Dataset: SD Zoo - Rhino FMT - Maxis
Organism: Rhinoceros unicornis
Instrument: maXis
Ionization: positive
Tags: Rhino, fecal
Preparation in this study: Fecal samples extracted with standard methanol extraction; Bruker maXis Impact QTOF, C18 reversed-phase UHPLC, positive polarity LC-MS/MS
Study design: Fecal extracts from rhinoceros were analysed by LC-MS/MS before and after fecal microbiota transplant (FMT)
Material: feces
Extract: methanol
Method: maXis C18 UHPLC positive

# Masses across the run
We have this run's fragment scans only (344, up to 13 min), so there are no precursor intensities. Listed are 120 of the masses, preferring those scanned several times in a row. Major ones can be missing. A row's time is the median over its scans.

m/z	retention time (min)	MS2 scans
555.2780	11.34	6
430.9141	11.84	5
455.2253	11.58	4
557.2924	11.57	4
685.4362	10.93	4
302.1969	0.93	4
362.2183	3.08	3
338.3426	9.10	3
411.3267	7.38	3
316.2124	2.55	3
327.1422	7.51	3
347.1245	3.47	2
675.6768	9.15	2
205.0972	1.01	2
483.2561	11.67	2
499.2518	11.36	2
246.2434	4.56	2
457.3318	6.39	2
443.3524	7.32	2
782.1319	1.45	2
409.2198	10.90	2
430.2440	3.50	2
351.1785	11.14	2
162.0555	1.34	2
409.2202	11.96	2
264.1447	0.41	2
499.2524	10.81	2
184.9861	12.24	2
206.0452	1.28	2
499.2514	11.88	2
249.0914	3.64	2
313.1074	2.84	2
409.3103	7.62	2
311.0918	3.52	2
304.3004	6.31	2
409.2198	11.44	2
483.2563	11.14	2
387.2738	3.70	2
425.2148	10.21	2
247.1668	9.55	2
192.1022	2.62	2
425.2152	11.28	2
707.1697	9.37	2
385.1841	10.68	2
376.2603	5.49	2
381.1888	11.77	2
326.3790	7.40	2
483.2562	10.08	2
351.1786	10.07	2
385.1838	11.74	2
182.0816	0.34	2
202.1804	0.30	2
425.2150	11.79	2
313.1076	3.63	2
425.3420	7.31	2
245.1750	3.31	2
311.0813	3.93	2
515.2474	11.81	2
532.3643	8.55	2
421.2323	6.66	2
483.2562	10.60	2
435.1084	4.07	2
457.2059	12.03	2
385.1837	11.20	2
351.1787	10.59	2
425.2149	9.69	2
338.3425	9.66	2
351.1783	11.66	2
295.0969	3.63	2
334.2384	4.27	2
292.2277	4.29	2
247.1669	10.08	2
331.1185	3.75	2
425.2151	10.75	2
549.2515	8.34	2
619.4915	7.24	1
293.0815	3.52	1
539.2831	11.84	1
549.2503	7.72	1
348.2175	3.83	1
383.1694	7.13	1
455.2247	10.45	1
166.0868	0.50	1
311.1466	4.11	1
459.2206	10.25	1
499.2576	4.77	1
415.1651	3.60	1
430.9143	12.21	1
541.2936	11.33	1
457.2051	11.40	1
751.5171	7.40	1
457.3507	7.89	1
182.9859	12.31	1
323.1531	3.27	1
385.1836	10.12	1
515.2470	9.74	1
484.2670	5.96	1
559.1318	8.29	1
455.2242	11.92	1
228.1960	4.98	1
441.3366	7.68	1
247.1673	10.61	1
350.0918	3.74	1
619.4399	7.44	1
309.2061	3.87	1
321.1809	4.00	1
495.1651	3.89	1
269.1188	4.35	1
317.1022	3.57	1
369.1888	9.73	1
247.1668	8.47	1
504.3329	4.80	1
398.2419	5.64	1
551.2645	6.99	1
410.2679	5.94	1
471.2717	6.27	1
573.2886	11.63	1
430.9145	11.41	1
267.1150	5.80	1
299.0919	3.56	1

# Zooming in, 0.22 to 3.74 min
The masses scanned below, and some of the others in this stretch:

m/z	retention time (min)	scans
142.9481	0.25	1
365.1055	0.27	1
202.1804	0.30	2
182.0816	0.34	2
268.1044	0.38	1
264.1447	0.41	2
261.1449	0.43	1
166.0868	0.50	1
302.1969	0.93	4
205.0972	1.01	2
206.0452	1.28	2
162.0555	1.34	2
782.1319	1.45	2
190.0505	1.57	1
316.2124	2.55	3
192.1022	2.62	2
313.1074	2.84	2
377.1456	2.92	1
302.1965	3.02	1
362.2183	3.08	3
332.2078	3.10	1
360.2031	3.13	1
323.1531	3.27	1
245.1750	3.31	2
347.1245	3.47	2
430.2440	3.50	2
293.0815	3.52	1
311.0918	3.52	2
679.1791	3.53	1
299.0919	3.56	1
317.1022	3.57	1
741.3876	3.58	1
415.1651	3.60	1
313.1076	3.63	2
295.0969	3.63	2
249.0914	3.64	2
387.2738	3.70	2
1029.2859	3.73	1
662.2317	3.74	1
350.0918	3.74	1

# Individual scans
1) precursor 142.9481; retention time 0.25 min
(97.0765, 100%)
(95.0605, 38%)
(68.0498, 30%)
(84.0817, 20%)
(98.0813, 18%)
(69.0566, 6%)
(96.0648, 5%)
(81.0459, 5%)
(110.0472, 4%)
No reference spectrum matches. No formula scored well.

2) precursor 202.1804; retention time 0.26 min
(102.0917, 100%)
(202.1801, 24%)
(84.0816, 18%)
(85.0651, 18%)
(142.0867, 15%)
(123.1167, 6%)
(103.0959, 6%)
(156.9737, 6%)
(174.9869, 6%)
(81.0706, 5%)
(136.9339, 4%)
Tentatively 4-Hydroxy-1-(2-hydroxyethyl)-2,2,6,6-tetramethylpiperidine, CC1(C)CC(O)CC(C)(C)N1CCO (C11H23NO2, [M+H]+). (p = 0.51).
Ranked candidates for C11H23NO2 [M+H]+: 0.51 4-Hydroxy-1-(2-hydroxyethyl)-2,2,6,6-tetramethylpiperidine, CC1(C)CC(O)CC(C)(C)N1CCO | 0.03 1-(2-hydroxyethyl)-2,2,5,5-tetramethylpiperidin-4-ol, CC1(C)CN(CCO)C(C)(C)CC1O | 0.46 none of these
Peak assignments: m/z 81.0706 C6H9+ | m/z 84.0816 C5H10N+ | m/z 85.0651 C5H9O+ | m/z 102.0917 C5H12NO+ | m/z 123.1167 C9H15+ | m/z 202.1801 C11H24NO2+ precursor

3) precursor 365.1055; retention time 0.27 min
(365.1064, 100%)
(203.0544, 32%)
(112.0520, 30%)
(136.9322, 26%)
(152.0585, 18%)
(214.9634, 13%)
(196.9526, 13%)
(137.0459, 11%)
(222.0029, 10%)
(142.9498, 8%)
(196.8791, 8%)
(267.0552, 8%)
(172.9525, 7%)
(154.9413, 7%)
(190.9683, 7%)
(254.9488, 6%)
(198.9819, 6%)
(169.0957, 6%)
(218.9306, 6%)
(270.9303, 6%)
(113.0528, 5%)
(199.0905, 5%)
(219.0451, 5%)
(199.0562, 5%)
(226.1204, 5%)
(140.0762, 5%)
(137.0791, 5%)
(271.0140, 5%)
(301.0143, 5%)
Tentative composition C12H22NaO11+.

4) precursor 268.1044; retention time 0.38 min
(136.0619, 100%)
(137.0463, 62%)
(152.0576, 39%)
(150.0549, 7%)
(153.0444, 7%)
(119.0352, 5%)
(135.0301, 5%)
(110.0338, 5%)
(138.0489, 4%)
Tentatively Adenosine, Nc1ncnc2c1ncn2C1OC(CO)C(O)C1O (C10H13N5O4, [M+H]+). (p = 0.65). Likely class: Purine nucleosides.
Ranked candidates for C10H13N5O4 [M+H]+: 0.65 Adenosine, Nc1ncnc2c1ncn2C1OC(CO)C(O)C1O | 0.03 2'-Deoxyguanosine, N=c1nc(O)c2ncn(C3CC(O)C(CO)O3)c2[nH]1 | 0.32 none of these
Peak assignments: m/z 110.0338 C4H4N3O+ | m/z 135.0301 C5H3N4O+ | m/z 136.0619 C5H6N5+ | m/z 137.0463 C5H5N4O+ | m/z 150.0549 C8H8NO2+ | m/z 152.0576 C5H6N5O+

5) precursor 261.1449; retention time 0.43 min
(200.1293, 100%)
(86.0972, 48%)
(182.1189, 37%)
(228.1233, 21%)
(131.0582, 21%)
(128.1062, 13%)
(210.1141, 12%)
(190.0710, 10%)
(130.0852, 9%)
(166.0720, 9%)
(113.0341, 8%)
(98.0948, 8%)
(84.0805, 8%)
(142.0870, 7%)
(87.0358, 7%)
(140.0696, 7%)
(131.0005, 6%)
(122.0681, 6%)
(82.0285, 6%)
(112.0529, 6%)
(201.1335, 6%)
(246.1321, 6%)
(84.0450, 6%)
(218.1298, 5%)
Tentative composition C11H21N2O5+. (p = 0.86).
Peak assignments: m/z 82.0285 C4H4NO+ | m/z 84.0450 C4H6NO+ | m/z 84.0805 C5H10N+ | m/z 86.0972 C5H12N+ | m/z 113.0341 C4H5N2O2+ | m/z 128.1062 C7H14NO+ | m/z 130.0852 C6H12NO2+ | m/z 140.0696 C7H10NO2+ | m/z 142.0870 C7H12NO2+ | m/z 166.0720 C5H12NO5+ (C6H9N lost) | m/z 182.1189 C10H16NO2+ (CH5NO3 lost) | m/z 190.0710 C7H12NO5+ (C4H9N lost) | m/z 200.1293 C10H18NO3+ (CH3NO2 lost)

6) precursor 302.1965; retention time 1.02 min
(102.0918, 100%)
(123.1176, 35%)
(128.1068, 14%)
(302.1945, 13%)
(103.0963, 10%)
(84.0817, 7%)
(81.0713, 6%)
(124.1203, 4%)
Tentatively CC1(C)CC(OC(=O)CCC(=O)O)CC(C)(C)N1CCO (C15H27NO5, [M+H]+). (p = 0.65).
Ranked candidates for C15H27NO5 [M+H]+: 0.65 CC1(C)CC(OC(=O)CCC(=O)O)CC(C)(C)N1CCO | 0.05 CC1(C)CC(O)CC(C)(C)N1CCOC(=O)CCC(=O)O | 0.04 CCON1C(C)(C)CC(OC(=O)CCC(=O)O)CC1(C)C | 0.03 CC(O)N1C(C)(C)CC(OC(=O)CCC(=O)O)CC1(C)C | 0.23 none of these
Peak assignments: m/z 81.0713 C6H9+ | m/z 84.0817 C5H10N+ | m/z 102.0918 C5H12NO+ | m/z 123.1176 C9H15+ | m/z 128.1068 C7H14NO+ | m/z 302.1945 C15H28NO5+ precursor

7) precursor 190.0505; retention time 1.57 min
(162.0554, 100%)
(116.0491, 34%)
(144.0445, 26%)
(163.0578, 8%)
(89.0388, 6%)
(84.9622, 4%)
[M+H]+ of C10H7NO3, probably Kynurenic acid, O=C(O)c1cc(=O)c2ccccc2[nH]1. (p = 0.71).
Ranked candidates for C10H7NO3 [M+H]+: 0.71 Kynurenic acid, O=C(O)c1cc(=O)c2ccccc2[nH]1 | 0.05 8-hydroxy-2-quinolinecarboxylic acid, O=C(O)c1ccc2cccc(O)c2n1 | 0.24 none of these
Peak assignments: m/z 89.0388 C7H5+ | m/z 116.0491 C8H6N+ (C2H2O3 lost) | m/z 144.0445 C9H6NO+ (CH2O2 lost) | m/z 162.0554 C9H8NO2+ (CO lost)

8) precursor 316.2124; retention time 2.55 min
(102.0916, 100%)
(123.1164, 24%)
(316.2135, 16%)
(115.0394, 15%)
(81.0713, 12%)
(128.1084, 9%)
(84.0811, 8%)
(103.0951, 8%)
C16H30NO5+; most likely C16H29NO5 as [M+H]+. No structure assigned. (p = 0.90). Likely class: Fatty Acyls.
Ranked candidates for C16H29NO5 [M+H]+: 0.11 COC(=O)CCC(=O)OCCN1C(C)(C)CC(O)CC1(C)C | 0.03 CC1(C)CC(OC(=O)CCCC(=O)O)CC(C)(C)N1CCO (in silico) | 0.03 COC(=O)CCC(=O)OC1CC(C)(C)N(CCO)C(C)(C)C1 (in silico) | 0.83 none of these
Peak assignments: m/z 81.0713 C6H9+ | m/z 84.0811 C5H10N+ | m/z 102.0916 C5H12NO+ | m/z 115.0394 C5H7O3+ | m/z 123.1164 C9H15+ | m/z 128.1084 C7H14NO+ | m/z 316.2135 C16H30NO5+ precursor

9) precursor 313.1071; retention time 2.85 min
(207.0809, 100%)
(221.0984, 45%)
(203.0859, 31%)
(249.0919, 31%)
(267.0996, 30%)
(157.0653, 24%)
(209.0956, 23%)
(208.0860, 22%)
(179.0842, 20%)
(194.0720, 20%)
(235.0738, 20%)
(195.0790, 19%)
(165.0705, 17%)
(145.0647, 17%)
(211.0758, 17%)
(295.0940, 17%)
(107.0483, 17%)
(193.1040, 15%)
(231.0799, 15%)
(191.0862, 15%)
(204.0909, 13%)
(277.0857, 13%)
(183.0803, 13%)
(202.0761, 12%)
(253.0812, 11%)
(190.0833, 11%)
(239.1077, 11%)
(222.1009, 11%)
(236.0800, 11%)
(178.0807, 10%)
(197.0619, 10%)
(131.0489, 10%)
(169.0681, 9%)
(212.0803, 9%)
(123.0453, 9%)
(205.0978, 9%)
C18H17O5+; most likely C18H16O5 as [M+H]+. No structure assigned. (p = 0.85).
Peak assignments: m/z 107.0483 C7H7O+ | m/z 131.0489 C9H7O+ | m/z 145.0647 C10H9O+ | m/z 157.0653 C11H9O+ | m/z 165.0705 C13H9+ | m/z 183.0803 C13H11O+ | m/z 191.0862 C15H11+ | m/z 203.0859 C16H11+ | m/z 207.0809 C15H11O+ | m/z 209.0956 C15H13O+ | m/z 211.0758 C14H11O2+ | m/z 231.0799 C17H11O+ | m/z 239.1077 C16H15O2+ (C2H2O3 lost) | m/z 249.0919 C17H13O2+ (CH2O2 + H2O lost) | m/z 277.0857 C18H13O3+ (2 H2O lost)

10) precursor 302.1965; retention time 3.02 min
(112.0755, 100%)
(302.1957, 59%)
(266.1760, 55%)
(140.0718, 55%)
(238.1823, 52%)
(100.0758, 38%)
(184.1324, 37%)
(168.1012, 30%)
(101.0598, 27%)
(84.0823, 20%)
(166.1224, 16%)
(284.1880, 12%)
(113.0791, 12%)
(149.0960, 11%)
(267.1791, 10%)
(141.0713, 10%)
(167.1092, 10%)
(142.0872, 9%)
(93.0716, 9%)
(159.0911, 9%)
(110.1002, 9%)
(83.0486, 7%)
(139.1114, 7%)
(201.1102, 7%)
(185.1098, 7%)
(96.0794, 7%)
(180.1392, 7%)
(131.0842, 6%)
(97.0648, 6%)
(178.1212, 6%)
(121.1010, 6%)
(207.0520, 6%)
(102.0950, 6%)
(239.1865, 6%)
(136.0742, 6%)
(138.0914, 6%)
Ion formula C15H28NO5+; adduct and structure open. (p = 0.92).
Peak assignments: m/z 83.0486 C5H7O+ | m/z 97.0648 C6H9O+ | m/z 100.0758 C5H10NO+ | m/z 101.0598 C5H9O2+ | m/z 112.0755 C6H10NO+ | m/z 121.1010 C9H13+ | m/z 138.0914 C8H12NO+ | m/z 139.1114 C9H15O+ | m/z 140.0718 C7H10NO2+ | m/z 141.0713 C11H9+ | m/z 142.0872 C7H12NO2+ | m/z 149.0960 C10H13O+ | m/z 166.1224 C10H16NO+ | m/z 168.1012 C9H14NO2+ | m/z 180.1392 C11H18NO+ | m/z 184.1324 C10H18NO2+ | m/z 238.1823 C14H24NO2+ (CH2O2 + H2O lost) | m/z 266.1760 C15H24NO3+ (2 H2O lost) | m/z 284.1880 C15H26NO4+ (H2O lost) | m/z 302.1957 C15H28NO5+ precursor

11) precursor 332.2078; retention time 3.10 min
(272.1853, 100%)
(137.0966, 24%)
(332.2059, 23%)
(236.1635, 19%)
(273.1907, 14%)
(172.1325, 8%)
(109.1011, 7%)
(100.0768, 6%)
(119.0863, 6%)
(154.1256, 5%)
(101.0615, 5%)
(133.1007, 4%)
C16H30NO6+; most likely C16H29NO6 as [M+H]+. No structure assigned. (p = 0.77).
Peak assignments: m/z 100.0768 C5H10NO+ | m/z 109.1011 C8H13+ | m/z 119.0863 C9H11+ | m/z 133.1007 C10H13+ | m/z 137.0966 C9H13O+ | m/z 172.1325 C9H18NO2+ | m/z 236.1635 C14H22NO2+ | m/z 272.1853 C14H26NO4+ (C2H4O2 lost) | m/z 332.2059 C16H30NO6+ precursor

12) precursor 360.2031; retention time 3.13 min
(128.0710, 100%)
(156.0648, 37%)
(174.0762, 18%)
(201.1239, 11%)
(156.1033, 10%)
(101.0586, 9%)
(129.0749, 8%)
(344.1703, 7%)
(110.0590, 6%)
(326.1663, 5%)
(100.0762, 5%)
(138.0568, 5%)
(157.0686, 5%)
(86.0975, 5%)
C17H30NO7+; most likely C17H29NO7 as [M+H]+. No structure assigned. This scan alone may not settle the call. (p = 0.84).
Peak assignments: m/z 86.0975 C5H12N+ | m/z 100.0762 C5H10NO+ | m/z 101.0586 C5H9O2+ | m/z 110.0590 C6H8NO+ | m/z 128.0710 C6H10NO2+ | m/z 156.0648 C7H10NO3+ | m/z 156.1033 C8H14NO2+ | m/z 174.0762 C7H12NO4+ | m/z 344.1703 C16H26NO7+ (CH4 lost)

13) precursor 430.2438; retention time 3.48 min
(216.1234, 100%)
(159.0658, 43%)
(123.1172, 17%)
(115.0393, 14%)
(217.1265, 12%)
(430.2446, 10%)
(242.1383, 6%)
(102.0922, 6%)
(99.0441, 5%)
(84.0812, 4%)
[M+H]+ of C21H35NO8, probably COC(=O)CCC(=O)OCCN1C(C)(C)CC(OC(=O)CCC(=O)OC)CC1(C)C. (p = 0.78). Likely class: Carboxylic acids and derivatives.
Ranked candidates for C21H35NO8 [M+H]+: 0.78 COC(=O)CCC(=O)OCCN1C(C)(C)CC(OC(=O)CCC(=O)OC)CC1(C)C | 0.22 none of these
Peak assignments: m/z 84.0812 C5H10N+ tetrahydropyridinium (piperidine type) | m/z 99.0441 C5H7O2+ | m/z 102.0922 C5H12NO+ | m/z 115.0393 C5H7O3+ from *C(=O)CCC(=O)OC | m/z 123.1172 C9H15+ | m/z 159.0658 C7H11O4+ from *CCOC(=O)CCC(=O)OC | m/z 216.1234 C10H18NO4+ | m/z 242.1383 C12H20NO4+ | m/z 430.2446 C21H36NO8+ precursor

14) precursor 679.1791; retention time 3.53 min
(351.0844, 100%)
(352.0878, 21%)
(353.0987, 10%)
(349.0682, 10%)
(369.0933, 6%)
Tentative composition C36H32NaO12+. (p = 0.58)

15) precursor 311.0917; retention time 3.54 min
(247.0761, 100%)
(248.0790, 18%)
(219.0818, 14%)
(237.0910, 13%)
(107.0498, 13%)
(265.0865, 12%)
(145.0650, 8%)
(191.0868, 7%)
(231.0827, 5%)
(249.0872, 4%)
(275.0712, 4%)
C18H15O5+; most likely C18H14O5 as [M+H]+. No structure assigned. (p = 0.88).
Peak assignments: m/z 107.0498 C7H7O+ | m/z 145.0650 C10H9O+ | m/z 191.0868 C15H11+ | m/z 219.0818 C16H11O+ (C2H4O4 lost) | m/z 231.0827 C17H11O+ (CH4O4 lost) | m/z 237.0910 C16H13O2+ (C2H2O3 lost) | m/z 247.0761 C17H11O2+ (CH2O2 + H2O lost) | m/z 265.0865 C17H13O3+ (CH2O2 lost) | m/z 275.0712 C18H11O3+ (2 H2O lost)

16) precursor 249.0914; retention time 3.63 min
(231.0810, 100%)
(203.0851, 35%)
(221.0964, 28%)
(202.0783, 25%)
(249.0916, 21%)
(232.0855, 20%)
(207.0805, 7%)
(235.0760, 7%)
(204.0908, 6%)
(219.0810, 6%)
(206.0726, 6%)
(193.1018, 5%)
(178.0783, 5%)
C17H13O2+; most likely C17H12O2 as [M+H]+. No structure assigned. (p = 0.86).
Ranked candidates for C17H12O2 [M+H]+: 0.08 3,3'-spirobi[indene]-4,4'-diol, Oc1cccc2c1C1(C=C2)C=Cc2cccc(O)c21 | 0.06 10,12-dihydrobenzo[b]xanthen-9-one, O=C1C=Cc2cc3c(cc2C1)Cc1ccccc1O3 | 0.86 none of these
Peak assignments: m/z 193.1018 C15H13+ (C2O2 lost) | m/z 203.0851 C16H11+ (CH2O2 lost) | m/z 207.0805 C15H11O+ (C2H2O lost) | m/z 219.0810 C16H11O+ (CH2O lost) | m/z 221.0964 C16H13O+ (CO lost) | m/z 231.0810 C17H11O+ (H2O lost) | m/z 235.0760 C16H11O2+ (CH2 lost) | m/z 249.0916 C17H13O2+ precursor

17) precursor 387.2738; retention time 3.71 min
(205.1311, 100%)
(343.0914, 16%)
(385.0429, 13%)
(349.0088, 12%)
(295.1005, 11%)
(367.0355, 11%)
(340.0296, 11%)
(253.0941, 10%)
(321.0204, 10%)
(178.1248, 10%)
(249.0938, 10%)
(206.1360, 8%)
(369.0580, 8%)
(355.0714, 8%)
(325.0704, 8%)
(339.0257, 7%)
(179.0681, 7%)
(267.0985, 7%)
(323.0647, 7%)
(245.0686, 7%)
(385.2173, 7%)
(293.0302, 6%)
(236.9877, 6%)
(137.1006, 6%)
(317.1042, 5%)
Ion formula C20H36N4NaO2+; adduct and structure open. This scan alone may not settle the call. (p = 0.96).
Peak assignments: m/z 205.1311 C10H18N2NaO+

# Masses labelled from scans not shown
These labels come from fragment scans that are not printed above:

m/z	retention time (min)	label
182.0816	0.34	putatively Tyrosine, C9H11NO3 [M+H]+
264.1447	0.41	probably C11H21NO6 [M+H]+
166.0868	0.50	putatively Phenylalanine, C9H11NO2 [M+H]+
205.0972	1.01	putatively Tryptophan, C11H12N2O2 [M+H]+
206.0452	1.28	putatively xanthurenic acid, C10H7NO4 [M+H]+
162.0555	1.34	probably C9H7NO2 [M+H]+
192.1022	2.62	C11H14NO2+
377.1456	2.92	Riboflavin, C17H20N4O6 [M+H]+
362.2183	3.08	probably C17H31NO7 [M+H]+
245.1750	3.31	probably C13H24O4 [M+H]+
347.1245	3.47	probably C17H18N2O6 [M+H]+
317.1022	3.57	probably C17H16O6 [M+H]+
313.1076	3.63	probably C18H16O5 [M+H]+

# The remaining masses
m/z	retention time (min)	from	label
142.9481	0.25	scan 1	unknown
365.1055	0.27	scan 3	tentatively C12H22NaO11+
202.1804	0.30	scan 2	tentatively 4-Hydroxy-1-(2-hydroxyethyl)-2,2,6,6-tetramethylpiperidine, C11H23NO2 [M+H]+, usually a lab contaminant
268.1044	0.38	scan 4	tentatively Adenosine, C10H13N5O4 [M+H]+
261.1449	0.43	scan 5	tentatively C11H21N2O5+
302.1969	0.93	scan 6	tentatively CC1(C)CC(OC(=O)CCC(=O)O)CC(C)(C)N1CCO, C15H27NO5 [M+H]+, usually a lab contaminant
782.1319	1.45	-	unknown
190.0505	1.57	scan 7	likely Kynurenic acid, C10H7NO3 [M+H]+
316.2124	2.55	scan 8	probably C16H29NO5 [M+H]+
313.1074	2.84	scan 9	probably C18H16O5 [M+H]+
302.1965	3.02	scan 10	C15H28NO5+
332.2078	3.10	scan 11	probably C16H29NO6 [M+H]+
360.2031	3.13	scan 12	probably C17H29NO7 [M+H]+
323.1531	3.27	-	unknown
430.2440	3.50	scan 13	likely COC(=O)CCC(=O)OCCN1C(C)(C)CC(OC(=O)CCC(=O)OC)CC1(C)C, C21H35NO8 [M+H]+, usually a lab contaminant
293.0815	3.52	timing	probably [M+H-H2O]+ of the molecule that gives 311.0918 (C18H14O5)
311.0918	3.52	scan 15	probably C18H14O5 [M+H]+
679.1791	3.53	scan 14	tentatively C36H32NaO12+
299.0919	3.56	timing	probably [M+H-H2O]+ of the molecule that gives 317.1022 (C17H16O6)
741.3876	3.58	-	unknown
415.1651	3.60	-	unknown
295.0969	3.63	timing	probably [M+H-H2O]+ of the molecule that gives 313.1076 (C18H16O5)
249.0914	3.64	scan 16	probably C17H12O2 [M+H]+
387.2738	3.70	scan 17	probably C20H36N4NaO2+
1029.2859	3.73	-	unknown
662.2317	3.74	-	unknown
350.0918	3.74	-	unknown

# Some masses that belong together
- At 3.52 min, 2 masses probably come from one molecule, C18H14O5: 311.0918 [M+H]+ and 293.0815 [M+H-H2O]+.
- At 3.57 min, 2 masses probably come from one molecule, C17H16O6: 317.1022 [M+H]+ and 299.0919 [M+H-H2O]+.
- At 3.63 min, 2 masses probably come from one molecule, C18H16O5: 313.1076 [M+H]+ and 295.0969 [M+H-H2O]+.